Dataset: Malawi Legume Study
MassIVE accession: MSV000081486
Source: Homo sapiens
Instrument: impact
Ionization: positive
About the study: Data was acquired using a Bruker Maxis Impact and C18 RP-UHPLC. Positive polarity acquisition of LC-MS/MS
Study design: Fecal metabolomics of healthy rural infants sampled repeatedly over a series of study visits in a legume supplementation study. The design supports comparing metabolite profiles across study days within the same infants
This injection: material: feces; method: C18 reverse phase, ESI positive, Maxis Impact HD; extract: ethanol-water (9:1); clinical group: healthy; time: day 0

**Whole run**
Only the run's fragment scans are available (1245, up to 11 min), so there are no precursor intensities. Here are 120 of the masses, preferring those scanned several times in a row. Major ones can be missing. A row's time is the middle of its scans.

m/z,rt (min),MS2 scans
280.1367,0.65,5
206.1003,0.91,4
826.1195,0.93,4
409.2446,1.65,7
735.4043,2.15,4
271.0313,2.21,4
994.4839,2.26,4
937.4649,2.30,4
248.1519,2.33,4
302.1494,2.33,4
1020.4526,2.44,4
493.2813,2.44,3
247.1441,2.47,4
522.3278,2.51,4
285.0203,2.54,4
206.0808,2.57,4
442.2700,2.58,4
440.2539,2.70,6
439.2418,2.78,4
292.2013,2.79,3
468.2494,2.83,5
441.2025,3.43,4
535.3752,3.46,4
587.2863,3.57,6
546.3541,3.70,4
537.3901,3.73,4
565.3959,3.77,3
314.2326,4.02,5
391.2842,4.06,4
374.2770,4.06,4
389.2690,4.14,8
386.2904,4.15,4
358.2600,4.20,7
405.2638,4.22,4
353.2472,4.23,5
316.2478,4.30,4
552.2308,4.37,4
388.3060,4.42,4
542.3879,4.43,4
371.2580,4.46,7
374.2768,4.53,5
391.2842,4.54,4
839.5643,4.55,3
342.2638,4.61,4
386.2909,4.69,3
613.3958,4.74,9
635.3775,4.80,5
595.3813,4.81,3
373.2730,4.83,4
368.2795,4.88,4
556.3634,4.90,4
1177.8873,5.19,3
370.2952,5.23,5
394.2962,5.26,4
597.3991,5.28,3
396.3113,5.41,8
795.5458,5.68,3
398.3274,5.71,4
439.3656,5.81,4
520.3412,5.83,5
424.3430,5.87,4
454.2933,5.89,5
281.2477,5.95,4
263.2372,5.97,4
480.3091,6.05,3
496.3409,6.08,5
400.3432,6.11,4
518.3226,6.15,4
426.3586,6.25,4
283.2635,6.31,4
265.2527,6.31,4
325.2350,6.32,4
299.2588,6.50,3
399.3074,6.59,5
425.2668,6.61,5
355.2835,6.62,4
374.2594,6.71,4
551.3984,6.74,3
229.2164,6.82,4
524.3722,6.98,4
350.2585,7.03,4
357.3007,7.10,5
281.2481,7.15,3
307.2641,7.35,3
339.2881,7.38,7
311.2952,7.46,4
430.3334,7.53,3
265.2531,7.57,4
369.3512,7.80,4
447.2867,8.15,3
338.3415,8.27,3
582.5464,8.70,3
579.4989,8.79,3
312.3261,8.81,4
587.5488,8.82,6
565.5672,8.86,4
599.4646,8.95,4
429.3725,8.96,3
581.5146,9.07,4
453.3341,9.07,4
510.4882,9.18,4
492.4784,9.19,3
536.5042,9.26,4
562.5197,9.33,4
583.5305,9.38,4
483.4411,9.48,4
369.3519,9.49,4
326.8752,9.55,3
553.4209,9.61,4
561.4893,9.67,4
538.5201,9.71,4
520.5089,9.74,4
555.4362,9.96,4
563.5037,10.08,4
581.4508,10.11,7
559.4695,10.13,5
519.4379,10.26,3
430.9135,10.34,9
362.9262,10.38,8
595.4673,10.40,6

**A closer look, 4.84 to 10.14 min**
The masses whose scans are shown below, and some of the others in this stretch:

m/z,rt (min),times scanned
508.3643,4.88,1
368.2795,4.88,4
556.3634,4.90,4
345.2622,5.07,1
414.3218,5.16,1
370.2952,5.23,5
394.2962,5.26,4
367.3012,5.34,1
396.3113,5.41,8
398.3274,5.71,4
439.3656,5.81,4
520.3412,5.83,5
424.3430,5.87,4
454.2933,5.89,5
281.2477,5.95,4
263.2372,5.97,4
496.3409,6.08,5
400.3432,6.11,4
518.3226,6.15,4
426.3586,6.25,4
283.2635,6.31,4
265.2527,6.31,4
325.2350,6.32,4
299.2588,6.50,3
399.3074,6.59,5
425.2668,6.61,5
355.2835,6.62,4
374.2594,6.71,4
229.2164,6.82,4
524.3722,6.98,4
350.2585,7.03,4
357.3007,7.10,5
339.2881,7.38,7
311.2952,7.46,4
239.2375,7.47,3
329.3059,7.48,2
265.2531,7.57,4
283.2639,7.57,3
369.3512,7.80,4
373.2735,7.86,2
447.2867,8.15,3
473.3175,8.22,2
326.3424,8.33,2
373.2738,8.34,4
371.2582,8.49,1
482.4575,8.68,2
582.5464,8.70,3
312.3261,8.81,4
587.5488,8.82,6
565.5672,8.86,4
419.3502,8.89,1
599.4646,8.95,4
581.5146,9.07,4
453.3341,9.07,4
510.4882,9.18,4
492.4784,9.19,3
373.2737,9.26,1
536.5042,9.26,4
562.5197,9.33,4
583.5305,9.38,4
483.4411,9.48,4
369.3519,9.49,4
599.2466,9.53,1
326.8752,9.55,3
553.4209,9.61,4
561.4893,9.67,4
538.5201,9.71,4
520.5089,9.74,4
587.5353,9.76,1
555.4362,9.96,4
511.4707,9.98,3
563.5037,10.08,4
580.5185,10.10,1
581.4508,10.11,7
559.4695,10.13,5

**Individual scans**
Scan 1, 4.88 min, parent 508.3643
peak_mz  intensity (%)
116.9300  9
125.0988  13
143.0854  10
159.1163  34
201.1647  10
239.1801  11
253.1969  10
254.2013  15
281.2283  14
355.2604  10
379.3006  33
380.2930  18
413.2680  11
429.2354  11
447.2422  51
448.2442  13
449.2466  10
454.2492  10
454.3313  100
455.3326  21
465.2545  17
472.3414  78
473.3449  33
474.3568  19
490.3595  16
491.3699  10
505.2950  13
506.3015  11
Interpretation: Ion formula probably C29H50NO6+. Confidence 0.80.
Fragment ions:
- 472.3414 C29H46NO4+ (2 H2O lost)
- 454.3313 C29H44NO3+ (3 H2O lost)
- 413.2680 C26H37O4+
- 380.2930 C23H40O4+•
- 379.3006 C27H39O+
- 253.1969 C19H25+
- 239.1801 C18H23+
- 201.1647 C15H21+
- 159.1163 C12H15+
- 143.0854 C11H11+

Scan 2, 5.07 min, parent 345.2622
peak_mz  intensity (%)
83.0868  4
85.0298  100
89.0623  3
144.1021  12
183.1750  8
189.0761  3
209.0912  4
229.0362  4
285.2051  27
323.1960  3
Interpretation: Ion formula probably C19H37O5+.

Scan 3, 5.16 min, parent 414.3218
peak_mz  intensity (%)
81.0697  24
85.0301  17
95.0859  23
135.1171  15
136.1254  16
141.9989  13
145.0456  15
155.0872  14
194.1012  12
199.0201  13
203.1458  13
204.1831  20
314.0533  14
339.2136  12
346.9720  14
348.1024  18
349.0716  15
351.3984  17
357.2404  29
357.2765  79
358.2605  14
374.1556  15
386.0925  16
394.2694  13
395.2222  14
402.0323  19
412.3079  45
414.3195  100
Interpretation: Ion formula probably C23H44NO5+. The call may need more than this one scan. Much of the strong signal is not assigned to this ion.

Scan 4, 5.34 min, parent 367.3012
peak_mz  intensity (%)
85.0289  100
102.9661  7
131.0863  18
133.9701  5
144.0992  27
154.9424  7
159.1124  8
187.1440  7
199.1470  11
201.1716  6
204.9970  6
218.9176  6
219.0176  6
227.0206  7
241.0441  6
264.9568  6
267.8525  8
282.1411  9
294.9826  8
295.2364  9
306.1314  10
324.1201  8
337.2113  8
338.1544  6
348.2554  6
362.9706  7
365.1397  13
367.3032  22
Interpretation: Small ions: 131.0863 C10H11+, 85.0289 C4H5O2+. No formula scored well. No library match.

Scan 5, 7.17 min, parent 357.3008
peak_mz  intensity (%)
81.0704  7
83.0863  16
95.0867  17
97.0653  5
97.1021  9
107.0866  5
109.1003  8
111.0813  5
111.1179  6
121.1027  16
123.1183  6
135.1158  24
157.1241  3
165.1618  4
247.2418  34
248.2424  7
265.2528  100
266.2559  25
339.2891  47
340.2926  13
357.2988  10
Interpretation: C21H40O4, [M+H]+: MG 18:1 or an isomer (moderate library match). Class: monoacylglycerol.
Fragment ions:
- 357.2988 precursor
- 339.2891 C21H39O3+ (H2O lost)
- 265.2528 C18H33O+ (C3H8O3 lost)
- 247.2418 C18H31+
- 111.1179 C8H15+
- 111.0813 C7H11O+
- 107.0866 C8H11+
- 97.1021 C7H13+
- 97.0653 C6H9O+
- 95.0867 C7H11+
- 83.0863 C6H11+
- 81.0704 C6H9+

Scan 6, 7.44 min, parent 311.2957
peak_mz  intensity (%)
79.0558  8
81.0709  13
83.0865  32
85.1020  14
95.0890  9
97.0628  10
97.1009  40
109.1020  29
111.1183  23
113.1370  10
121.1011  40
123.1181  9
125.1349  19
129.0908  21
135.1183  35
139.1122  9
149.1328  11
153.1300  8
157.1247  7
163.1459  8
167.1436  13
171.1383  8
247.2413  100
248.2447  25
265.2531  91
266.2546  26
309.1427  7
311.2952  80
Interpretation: Ion C20H39O2+, likely [M+H]+ of C20H38O2; structure open. Confidence 0.94. Class: Fatty Acyls.
Fragment ions:
- 311.2952 precursor
- 265.2531 C18H33O+ (C2H6O lost)
- 247.2413 C18H31+
- 171.1383 C10H19O2+ (C10H20 lost)
- 167.1436 C11H19O+ (C9H20O lost)
- 149.1328 C11H17+
- 139.1122 C9H15O+ (C11H24O lost)
- 129.0908 C7H13O2+ (C13H26 lost)
- 121.1011 C9H13+
- 109.1020 C8H13+
- 97.1009 C7H13+
- 85.1020 C6H13+
- 83.0865 C6H11+
- 81.0709 C6H9+

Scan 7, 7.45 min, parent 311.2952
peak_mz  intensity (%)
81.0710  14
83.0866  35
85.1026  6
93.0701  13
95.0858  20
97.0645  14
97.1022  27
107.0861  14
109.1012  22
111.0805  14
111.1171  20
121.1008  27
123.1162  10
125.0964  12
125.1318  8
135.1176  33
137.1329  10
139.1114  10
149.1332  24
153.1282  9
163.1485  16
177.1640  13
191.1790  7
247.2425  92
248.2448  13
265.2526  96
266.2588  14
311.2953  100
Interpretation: Lipid FA 18:1 ethyl ester (C20H38O2, [M+H]+), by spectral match. Compound class: fatty acid ester.
Fragment ions:
- 311.2953 precursor
- 265.2526 C18H33O+ (C2H6O lost)
- 247.2425 C18H31+
- 163.1485 C12H19+
- 153.1282 C10H17O+ (C10H22O lost)
- 149.1332 C11H17+
- 139.1114 C9H15O+ (C11H24O lost)
- 137.1329 C10H17+ (C10H22O2 lost)
- 135.1176 C10H15+
- 125.1318 C9H17+ (C11H22O2 lost)
- 125.0964 C8H13O+ (C12H26O lost)
- 123.1162 C9H15+ (C11H24O2 lost)
- 121.1008 C9H13+
- 111.1171 C8H15+
- 111.0805 C7H11O+
- 109.1012 C8H13+
- 107.0861 C8H11+
- 97.1022 C7H13+
- 97.0645 C6H9O+
- 95.0858 C7H11+
- 93.0701 C7H9+
- 83.0866 C6H11+
- 81.0710 C6H9+

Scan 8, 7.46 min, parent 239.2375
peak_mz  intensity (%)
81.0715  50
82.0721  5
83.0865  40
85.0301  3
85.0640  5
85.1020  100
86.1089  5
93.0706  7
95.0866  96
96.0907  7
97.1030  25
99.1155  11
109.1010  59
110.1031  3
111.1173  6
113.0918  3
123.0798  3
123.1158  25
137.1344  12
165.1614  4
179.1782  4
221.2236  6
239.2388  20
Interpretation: Composition C16H31O+; not identified further. Confidence 1.00. Class: Fatty Acyls.
Fragment ions:
- 239.2388 precursor
- 111.1173 C8H15+ (C8H16O lost)
- 109.1010 C8H13+ (C8H18O lost)
- 95.0866 C7H11+ (C9H20O lost)
- 93.0706 C7H9+
- 85.1020 C6H13+ (C10H18O lost)
- 85.0640 C5H9O+ (C11H22 lost)
- 83.0865 C6H11+ (C10H20O lost)

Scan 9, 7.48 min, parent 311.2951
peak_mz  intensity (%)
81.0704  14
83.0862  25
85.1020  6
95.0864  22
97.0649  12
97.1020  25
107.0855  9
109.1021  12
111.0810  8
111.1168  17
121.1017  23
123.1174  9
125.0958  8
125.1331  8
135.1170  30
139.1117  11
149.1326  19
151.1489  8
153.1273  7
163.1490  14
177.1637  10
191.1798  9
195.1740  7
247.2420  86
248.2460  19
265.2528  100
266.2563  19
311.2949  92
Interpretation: C20H38O2, seen as [M+H]+: FA 18:1 ethyl ester. (fatty acid ester).
Fragment ions:
- 311.2949 precursor
- 265.2528 C18H33O+ (C2H6O lost)
- 247.2420 C18H31+
- 195.1740 C13H23O+ (C7H16O lost)
- 163.1490 C12H19+
- 153.1273 C10H17O+ (C10H22O lost)
- 151.1489 C11H19+ (C9H20O2 lost)
- 149.1326 C11H17+
- 139.1117 C9H15O+ (C11H24O lost)
- 135.1170 C10H15+
- 125.1331 C9H17+ (C11H22O2 lost)
- 125.0958 C8H13O+ (C12H26O lost)
- 123.1174 C9H15+ (C11H24O2 lost)
- 121.1017 C9H13+
- 111.1168 C8H15+
- 111.0810 C7H11O+
- 109.1021 C8H13+
- 107.0855 C8H11+
- 97.1020 C7H13+
- 97.0649 C6H9O+
- 95.0864 C7H11+
- 85.1020 C6H13+
- 83.0862 C6H11+
- 81.0704 C6H9+

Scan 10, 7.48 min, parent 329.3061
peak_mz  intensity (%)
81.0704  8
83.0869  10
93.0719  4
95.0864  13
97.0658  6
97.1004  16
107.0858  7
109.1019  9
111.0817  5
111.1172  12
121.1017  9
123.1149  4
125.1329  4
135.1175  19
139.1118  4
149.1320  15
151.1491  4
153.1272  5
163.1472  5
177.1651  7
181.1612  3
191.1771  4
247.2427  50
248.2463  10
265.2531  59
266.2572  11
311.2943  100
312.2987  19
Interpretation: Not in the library, but it fragments like Methyl 12-hydroxyoctadecanoate (CCCCCCC(O)CCCCCCCCCCC(=O)OC) offset by +14.0157 = +CH2. 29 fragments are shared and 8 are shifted. Likely C20H40O3, observed as [M+H]+. Reads as one more CH2 (methylated form or homolog). Treat the relationship as a lead only.
Fragment ions:
- 311.2943 C20H39O2+ (H2O lost)
- 265.2531 C18H33O+
- 247.2427 C18H31+
- 177.1651 C13H21+
- 153.1272 C10H17O+
- 151.1491 C11H19+
- 149.1320 C11H17+
- 139.1118 C9H15O+
- 135.1175 C10H15+
- 125.1329 C9H17+
- 121.1017 C9H13+
- 111.1172 C8H15+
- 109.1019 C8H13+
- 107.0858 C8H11+
- 97.1004 C7H13+
- 97.0658 C6H9O+
- 95.0864 C7H11+
- 81.0704 C6H9+

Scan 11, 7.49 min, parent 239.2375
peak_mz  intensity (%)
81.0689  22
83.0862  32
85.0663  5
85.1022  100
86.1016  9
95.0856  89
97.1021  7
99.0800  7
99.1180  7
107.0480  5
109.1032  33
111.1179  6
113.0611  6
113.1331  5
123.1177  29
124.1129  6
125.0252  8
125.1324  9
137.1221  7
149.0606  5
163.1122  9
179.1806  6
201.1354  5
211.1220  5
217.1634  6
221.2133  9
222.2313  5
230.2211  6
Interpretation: Composition C16H31O+; not identified further. Confidence 1.00. Class: Fatty Acyls.
Fragment ions:
- 179.1806 C13H23+ (C3H8O lost)
- 125.1324 C9H17+ (C7H14O lost)
- 123.1177 C9H15+ (C7H16O lost)
- 113.1331 C8H17+ (C8H14O lost)
- 111.1179 C8H15+ (C8H16O lost)
- 99.0800 C6H11O+ (C10H20 lost)
- 97.1021 C7H13+ (C9H18O lost)
- 95.0856 C7H11+ (C9H20O lost)
- 85.1022 C6H13+ (C10H18O lost)
- 83.0862 C6H11+ (C10H20O lost)

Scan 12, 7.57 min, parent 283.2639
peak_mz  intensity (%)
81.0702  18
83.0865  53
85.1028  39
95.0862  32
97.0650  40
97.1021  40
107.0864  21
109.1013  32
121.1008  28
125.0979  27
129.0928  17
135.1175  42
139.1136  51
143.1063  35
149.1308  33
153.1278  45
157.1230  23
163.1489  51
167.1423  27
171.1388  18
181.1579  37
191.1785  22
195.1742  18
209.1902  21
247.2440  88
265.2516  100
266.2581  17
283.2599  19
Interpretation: Composition C18H35O2+; not identified further. Confidence 1.00.
Fragment ions:
- 265.2516 C18H33O+ (H2O lost)
- 209.1902 C14H25O+ (C4H10O lost)
- 195.1742 C13H23O+ (C5H12O lost)
- 181.1579 C12H21O+ (C6H14O lost)
- 171.1388 C10H19O2+ (C8H16 lost)
- 167.1423 C11H19O+ (C7H16O lost)
- 157.1230 C9H17O2+ (C9H18 lost)
- 153.1278 C10H17O+ (C8H18O lost)
- 143.1063 C8H15O2+ (C10H20 lost)
- 135.1175 C10H15+
- 121.1008 C9H13+
- 109.1013 C8H13+ (C10H22O2 lost)
- 107.0864 C8H11+
- 97.1021 C7H13+ (C11H22O2 lost)
- 97.0650 C6H9O+ (C12H26O lost)
- 95.0862 C7H11+ (C11H24O2 lost)
- 83.0865 C6H11+
- 81.0702 C6H9+

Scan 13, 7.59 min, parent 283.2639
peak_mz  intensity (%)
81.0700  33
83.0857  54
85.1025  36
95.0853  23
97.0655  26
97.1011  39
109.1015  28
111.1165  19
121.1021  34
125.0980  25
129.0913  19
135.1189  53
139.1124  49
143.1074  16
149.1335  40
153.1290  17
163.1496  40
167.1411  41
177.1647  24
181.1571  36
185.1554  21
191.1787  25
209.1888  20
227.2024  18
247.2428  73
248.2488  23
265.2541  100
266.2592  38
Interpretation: Composition C18H35O2+; not identified further. Confidence 1.00.
Fragment ions:
- 265.2541 C18H33O+ (H2O lost)
- 247.2428 C18H31+ (2 H2O lost)
- 149.1335 C11H17+
- 143.1074 C8H15O2+ (C10H20 lost)
- 139.1124 C9H15O+ (C9H20O lost)
- 129.0913 C7H13O2+ (C11H22 lost)
- 121.1021 C9H13+
- 111.1165 C8H15+ (C10H20O2 lost)
- 109.1015 C8H13+ (C10H22O2 lost)
- 97.1011 C7H13+ (C11H22O2 lost)
- 97.0655 C6H9O+ (C12H26O lost)
- 95.0853 C7H11+ (C11H24O2 lost)
- 83.0857 C6H11+
- 81.0700 C6H9+

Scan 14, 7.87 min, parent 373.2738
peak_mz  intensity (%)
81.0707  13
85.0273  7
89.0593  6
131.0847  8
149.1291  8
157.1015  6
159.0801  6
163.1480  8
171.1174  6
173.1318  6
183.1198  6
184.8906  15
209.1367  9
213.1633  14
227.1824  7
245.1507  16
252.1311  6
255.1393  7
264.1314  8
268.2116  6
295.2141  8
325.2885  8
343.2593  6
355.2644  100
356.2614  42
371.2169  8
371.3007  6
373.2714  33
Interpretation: Composition C24H37O3+; not identified further. Confidence 1.00. Class: Steroids and steroid derivatives.
Fragment ions:
- 373.2714 precursor
- 355.2644 C24H35O2+ (H2O lost)
- 213.1633 C16H21+ (C8H16O3 lost)
- 173.1318 C13H17+
- 171.1174 C13H15+
- 163.1480 C12H19+
- 159.0801 C11H11O+
- 157.1015 C12H13+
- 81.0707 C6H9+

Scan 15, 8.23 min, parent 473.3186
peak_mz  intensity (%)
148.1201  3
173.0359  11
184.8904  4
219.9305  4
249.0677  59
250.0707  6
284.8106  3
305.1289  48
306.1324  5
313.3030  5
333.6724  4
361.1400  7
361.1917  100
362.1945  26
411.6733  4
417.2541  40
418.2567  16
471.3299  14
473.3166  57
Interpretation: Ion C29H46O3P+, likely [M+H]+ of C29H45O3P; structure open. Confidence 0.92. Class: Benzene and substituted derivatives.
Fragment ions:
- 473.3166 precursor
- 417.2541 C25H38O3P+ (C4H8 lost)
- 361.1917 C21H30O3P+ (C8H16 lost)
- 305.1289 C17H22O3P+ (C12H24 lost)
- 249.0677 C13H14O3P+
- 173.0359 C7H10O3P+
Possible structures for C29H45O3P [M+H]+ (probability):
- CC(C)(C)c1ccc(OP(C)(=O)Oc2ccc(C(C)(C)C)cc2C(C)(C)C)c(C(C)(C)C)c1, p=25%
- bis(2,4-ditert-butylphenyl) methyl phosphite, COP(Oc1ccc(C(C)(C)C)cc1C(C)(C)C)Oc1ccc(C(C)(C)C)cc1C(C)(C)C, p=14%
- Cc1cc(C(C)(C)C)c(OP(O)Oc2ccc(C(C)(C)C)cc2C(C)(C)C)c(C(C)(C)C)c1, p=11%
- not listed, p=50%

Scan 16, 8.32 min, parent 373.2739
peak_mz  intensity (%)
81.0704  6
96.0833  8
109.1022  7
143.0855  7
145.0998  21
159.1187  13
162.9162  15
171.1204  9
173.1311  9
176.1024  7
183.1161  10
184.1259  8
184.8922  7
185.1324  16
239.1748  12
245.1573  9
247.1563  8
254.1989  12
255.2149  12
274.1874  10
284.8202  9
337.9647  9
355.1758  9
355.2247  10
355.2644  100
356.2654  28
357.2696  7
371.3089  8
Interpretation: Composition C24H37O3+; not identified further. Confidence 1.00. Class: Steroids and steroid derivatives.
Fragment ions:
- 355.2644 C24H35O2+ (H2O lost)
- 185.1324 C14H17+ (C10H20O3 lost)
- 183.1161 C14H15+ (C10H22O3 lost)
- 143.0855 C11H11+
- 109.1022 C8H13+
- 81.0704 C6H9+

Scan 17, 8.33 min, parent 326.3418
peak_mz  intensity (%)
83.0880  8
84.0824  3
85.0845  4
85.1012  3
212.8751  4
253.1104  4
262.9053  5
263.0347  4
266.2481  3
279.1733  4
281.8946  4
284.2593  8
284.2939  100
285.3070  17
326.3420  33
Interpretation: Composition C21H44NO+; not identified further. Confidence 0.91.
Fragment ions:
- 326.3420 precursor
- 284.2939 C18H38NO+ (C3H6 lost)

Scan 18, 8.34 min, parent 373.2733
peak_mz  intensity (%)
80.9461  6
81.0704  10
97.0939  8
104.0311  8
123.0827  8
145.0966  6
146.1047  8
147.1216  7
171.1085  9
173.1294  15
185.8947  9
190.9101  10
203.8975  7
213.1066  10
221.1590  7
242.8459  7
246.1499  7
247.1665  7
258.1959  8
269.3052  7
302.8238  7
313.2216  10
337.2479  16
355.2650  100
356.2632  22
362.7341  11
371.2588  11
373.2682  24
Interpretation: Composition C24H37O3+; not identified further. Confidence 0.99. Class: Steroids and steroid derivatives.
Fragment ions:
- 355.2650 C24H35O2+ (H2O lost)
- 81.0704 C6H9+

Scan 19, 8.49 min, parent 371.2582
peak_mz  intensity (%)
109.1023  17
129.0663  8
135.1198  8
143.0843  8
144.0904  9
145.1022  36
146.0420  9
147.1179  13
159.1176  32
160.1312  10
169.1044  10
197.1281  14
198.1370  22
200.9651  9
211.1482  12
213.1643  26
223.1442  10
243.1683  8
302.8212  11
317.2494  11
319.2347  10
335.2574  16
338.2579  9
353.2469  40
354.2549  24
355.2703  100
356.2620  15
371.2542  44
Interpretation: Composition C24H35O3+; not identified further. Confidence 0.98.
Fragment ions:
- 354.2549 C24H34O2+•
- 353.2469 C24H33O2+ (H2O lost)
- 317.2494 C21H33O2+ (C3H2O lost)
- 213.1643 C16H21+ (C8H14O3 lost)
- 211.1482 C16H19+ (C8H16O3 lost)
- 159.1176 C12H15+
- 147.1179 C11H15+
- 145.1022 C11H13+
- 109.1023 C8H13+

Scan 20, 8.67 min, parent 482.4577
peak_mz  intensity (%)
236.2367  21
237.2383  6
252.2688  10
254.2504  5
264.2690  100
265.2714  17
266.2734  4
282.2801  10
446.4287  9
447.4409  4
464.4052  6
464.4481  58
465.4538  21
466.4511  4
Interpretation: Lipid: Cer 18:1;O2/12:0 (C30H59NO3, [M+H]+). Double-bond positions are not determined.
Fragment ions:
- 464.4481 C30H58NO2+ (H2O lost)
- 282.2801 C18H36NO+
- 264.2690 C18H34N+
- 252.2688 C17H34N+
- 236.2367 C16H30N+

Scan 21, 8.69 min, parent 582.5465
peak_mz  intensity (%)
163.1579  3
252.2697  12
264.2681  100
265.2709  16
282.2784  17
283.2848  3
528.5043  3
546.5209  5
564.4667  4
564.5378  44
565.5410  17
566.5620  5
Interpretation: Ion C36H72NO4+, likely [M+H]+ of C36H71NO4; structure open. Confidence 0.96. Class: Sphingolipids.
Fragment ions:
- 564.5378 C36H70NO3+ (H2O lost)
- 282.2784 C18H36NO+
- 264.2681 C18H34N+
- 252.2697 C17H34N+

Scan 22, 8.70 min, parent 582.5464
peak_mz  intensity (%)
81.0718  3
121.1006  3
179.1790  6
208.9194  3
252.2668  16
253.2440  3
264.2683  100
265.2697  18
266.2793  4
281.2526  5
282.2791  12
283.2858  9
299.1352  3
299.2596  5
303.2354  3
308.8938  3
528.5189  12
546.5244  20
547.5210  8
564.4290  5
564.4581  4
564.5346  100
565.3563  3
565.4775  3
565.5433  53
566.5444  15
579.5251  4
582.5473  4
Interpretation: Ion C36H72NO4+, likely [M+H]+ of C36H71NO4; structure open. Confidence 0.97. Class: Sphingolipids.
Fragment ions:
- 582.5473 precursor
- 564.5346 C36H70NO3+ (H2O lost)
- 546.5244 C36H68NO2+ (2 H2O lost)
- 299.2596 C18H35O3+
- 282.2791 C18H36NO+
- 264.2683 C18H34N+
- 179.1790 C13H23+

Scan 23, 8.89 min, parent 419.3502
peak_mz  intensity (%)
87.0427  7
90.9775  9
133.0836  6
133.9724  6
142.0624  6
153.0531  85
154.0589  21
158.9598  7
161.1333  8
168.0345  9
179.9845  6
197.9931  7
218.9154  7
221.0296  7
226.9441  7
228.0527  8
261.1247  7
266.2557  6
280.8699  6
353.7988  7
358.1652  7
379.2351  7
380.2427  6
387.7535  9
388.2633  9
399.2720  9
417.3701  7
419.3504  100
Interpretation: Ion formula probably C27H47O3+. This scan alone may not settle the call. Much of the strong signal is not assigned to this ion.

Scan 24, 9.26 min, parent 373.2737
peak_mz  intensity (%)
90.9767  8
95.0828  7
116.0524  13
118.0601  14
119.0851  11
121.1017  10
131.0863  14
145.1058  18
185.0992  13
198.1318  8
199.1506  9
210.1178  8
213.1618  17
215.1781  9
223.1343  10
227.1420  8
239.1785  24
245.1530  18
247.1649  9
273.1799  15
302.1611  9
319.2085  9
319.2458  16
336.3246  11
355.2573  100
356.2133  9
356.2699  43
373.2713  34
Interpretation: Composition C24H37O3+; not identified further.

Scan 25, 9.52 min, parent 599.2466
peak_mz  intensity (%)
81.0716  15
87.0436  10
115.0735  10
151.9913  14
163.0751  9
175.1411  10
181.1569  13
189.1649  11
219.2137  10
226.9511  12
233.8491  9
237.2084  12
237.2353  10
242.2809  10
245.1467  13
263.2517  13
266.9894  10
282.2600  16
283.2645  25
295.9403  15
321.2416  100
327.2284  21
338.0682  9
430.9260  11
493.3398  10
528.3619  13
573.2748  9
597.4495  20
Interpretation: Small ions: 87.0436 C4H7O2+. No formula scored well. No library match.

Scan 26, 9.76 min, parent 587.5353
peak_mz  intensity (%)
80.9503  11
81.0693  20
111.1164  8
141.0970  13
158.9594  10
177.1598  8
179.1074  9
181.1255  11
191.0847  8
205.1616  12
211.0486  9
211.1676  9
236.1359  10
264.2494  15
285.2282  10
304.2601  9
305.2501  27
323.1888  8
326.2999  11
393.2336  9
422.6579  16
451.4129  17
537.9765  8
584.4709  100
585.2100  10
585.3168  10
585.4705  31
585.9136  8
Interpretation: Small ions: 111.1164 C8H15+, 81.0693 C6H9+. No formula scored well. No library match.

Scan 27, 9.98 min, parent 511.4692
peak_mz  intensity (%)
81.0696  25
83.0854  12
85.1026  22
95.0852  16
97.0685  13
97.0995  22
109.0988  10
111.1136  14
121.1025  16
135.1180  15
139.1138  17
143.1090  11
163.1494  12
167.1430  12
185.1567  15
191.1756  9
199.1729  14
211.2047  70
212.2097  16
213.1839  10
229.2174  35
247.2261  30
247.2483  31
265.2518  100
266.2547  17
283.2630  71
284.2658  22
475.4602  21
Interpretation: Composition C32H63O4+; not identified further. Confidence 0.93. Class: Fatty Acyls. This scan alone may not settle the call.
Fragment ions:
- 283.2630 C18H35O2+
- 265.2518 C18H33O+
- 247.2261 C14H31O3+
- 229.2174 C14H29O2+
- 211.2047 C14H27O+
- 167.1430 C11H19O+
- 163.1494 C12H19+
- 135.1180 C10H15+
- 95.0852 C7H11+
- 83.0854 C6H11+
- 81.0696 C6H9+

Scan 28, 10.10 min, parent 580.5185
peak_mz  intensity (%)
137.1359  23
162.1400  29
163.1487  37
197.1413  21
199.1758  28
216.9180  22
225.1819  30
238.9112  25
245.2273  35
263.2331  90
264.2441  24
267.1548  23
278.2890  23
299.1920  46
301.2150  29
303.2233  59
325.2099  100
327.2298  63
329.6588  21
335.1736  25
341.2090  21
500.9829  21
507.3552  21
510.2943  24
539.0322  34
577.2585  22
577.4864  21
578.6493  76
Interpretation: Small ions: 163.1487 C12H19+. No formula scored well. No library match.

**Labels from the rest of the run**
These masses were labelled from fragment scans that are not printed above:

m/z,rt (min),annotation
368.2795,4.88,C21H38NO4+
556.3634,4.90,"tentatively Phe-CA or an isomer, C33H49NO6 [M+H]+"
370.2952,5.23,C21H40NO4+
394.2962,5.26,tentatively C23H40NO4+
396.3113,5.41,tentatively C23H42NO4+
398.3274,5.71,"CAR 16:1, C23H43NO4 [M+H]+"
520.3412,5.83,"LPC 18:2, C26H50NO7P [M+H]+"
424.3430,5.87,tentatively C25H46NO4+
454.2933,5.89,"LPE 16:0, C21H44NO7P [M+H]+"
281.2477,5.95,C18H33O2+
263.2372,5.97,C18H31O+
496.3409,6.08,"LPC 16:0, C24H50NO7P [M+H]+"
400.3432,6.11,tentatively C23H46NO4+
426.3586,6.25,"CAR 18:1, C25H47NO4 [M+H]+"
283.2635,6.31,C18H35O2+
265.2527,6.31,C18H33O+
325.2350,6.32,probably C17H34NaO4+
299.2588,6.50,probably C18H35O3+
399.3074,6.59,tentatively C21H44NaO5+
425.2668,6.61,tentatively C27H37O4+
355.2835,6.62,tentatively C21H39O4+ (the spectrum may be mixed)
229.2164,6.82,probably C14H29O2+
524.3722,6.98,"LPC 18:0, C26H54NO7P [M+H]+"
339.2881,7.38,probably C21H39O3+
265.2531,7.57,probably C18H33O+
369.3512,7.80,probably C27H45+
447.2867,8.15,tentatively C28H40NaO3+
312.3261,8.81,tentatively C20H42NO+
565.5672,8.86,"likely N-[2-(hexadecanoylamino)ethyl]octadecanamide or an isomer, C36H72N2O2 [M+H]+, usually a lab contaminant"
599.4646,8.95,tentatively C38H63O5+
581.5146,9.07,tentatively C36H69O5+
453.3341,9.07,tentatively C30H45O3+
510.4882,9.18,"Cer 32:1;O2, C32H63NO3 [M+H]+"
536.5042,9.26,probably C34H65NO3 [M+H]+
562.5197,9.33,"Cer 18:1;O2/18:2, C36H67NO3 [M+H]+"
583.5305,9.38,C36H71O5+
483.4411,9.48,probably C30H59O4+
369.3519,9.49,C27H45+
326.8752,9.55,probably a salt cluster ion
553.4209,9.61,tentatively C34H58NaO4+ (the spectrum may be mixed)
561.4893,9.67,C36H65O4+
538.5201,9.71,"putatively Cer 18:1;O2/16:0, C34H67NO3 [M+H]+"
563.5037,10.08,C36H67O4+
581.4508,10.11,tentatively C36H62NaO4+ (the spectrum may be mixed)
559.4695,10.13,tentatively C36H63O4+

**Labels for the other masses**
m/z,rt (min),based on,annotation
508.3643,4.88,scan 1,tentatively C29H50NO6+
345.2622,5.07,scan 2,tentatively C19H37O5+
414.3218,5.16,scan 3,tentatively C23H44NO5+ (the spectrum may be mixed)
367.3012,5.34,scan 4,unlabelled
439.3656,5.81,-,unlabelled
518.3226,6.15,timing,probably [M+Na]+ of the molecule that gives 496.3409 (LPC 16:0)
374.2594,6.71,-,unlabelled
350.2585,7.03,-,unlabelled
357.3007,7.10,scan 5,"tentatively MG 18:1 or an isomer, C21H40O4 [M+H]+"
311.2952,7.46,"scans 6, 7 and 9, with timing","putatively FA 18:1 ethyl ester, C20H38O2 [M+H]+, though it may just be [M+H-H2O]+ of the molecule that gives 329.3059 (C20H40O3)"
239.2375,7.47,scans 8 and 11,C16H31O+
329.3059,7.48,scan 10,probably C20H40O3 [M+H]+
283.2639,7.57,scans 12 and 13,C18H35O2+
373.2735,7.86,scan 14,C24H37O3+
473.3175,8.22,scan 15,probably C29H45O3P [M+H]+
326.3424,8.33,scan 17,C21H44NO+
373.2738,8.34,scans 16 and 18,C24H37O3+
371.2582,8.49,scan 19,C24H35O3+
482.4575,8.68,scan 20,"Cer 18:1;O2/12:0, C30H59NO3 [M+H]+"
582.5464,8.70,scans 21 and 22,probably C36H71NO4 [M+H]+
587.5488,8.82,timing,"probably [M+Na]+ of the molecule that gives 565.5672 (likely N-[2-(hexadecanoylamino)ethyl]octadecanamide or an isomer), usually a lab contaminant"
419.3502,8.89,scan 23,tentatively C27H47O3+ (the spectrum may be mixed)
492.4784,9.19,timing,probably [M+H-H2O]+ of the molecule that gives 510.4882 (Cer 32:1;O2)
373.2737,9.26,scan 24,probably C24H37O3+
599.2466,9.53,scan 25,unlabelled
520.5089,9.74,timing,probably [M+H-H2O]+ of the molecule that gives 538.5201 (putatively Cer 18:1;O2/16:0)
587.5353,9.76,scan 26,unlabelled
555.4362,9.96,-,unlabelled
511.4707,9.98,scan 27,probably C32H63O4+
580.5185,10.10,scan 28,unlabelled

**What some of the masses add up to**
- At 6.08 min, 2 masses probably come from one molecule, LPC 16:0 (C24H50NO7P): 496.3409 [M+H]+ and 518.3226 [M+Na]+.
- At 8.86 min, 2 masses probably come from one molecule, likely N-[2-(hexadecanoylamino)ethyl]octadecanamide or an isomer (C36H72N2O2), usually a lab contaminant: 565.5672 [M+H]+ and 587.5488 [M+Na]+.
- At 9.18 min, 2 masses probably come from one molecule, Cer 32:1;O2 (C32H63NO3): 510.4882 [M+H]+ and 492.4784 [M+H-H2O]+.
- At 9.71 min, 2 masses probably come from one molecule, putatively Cer 18:1;O2/16:0 (C34H67NO3): 538.5201 [M+H]+ and 520.5089 [M+H-H2O]+.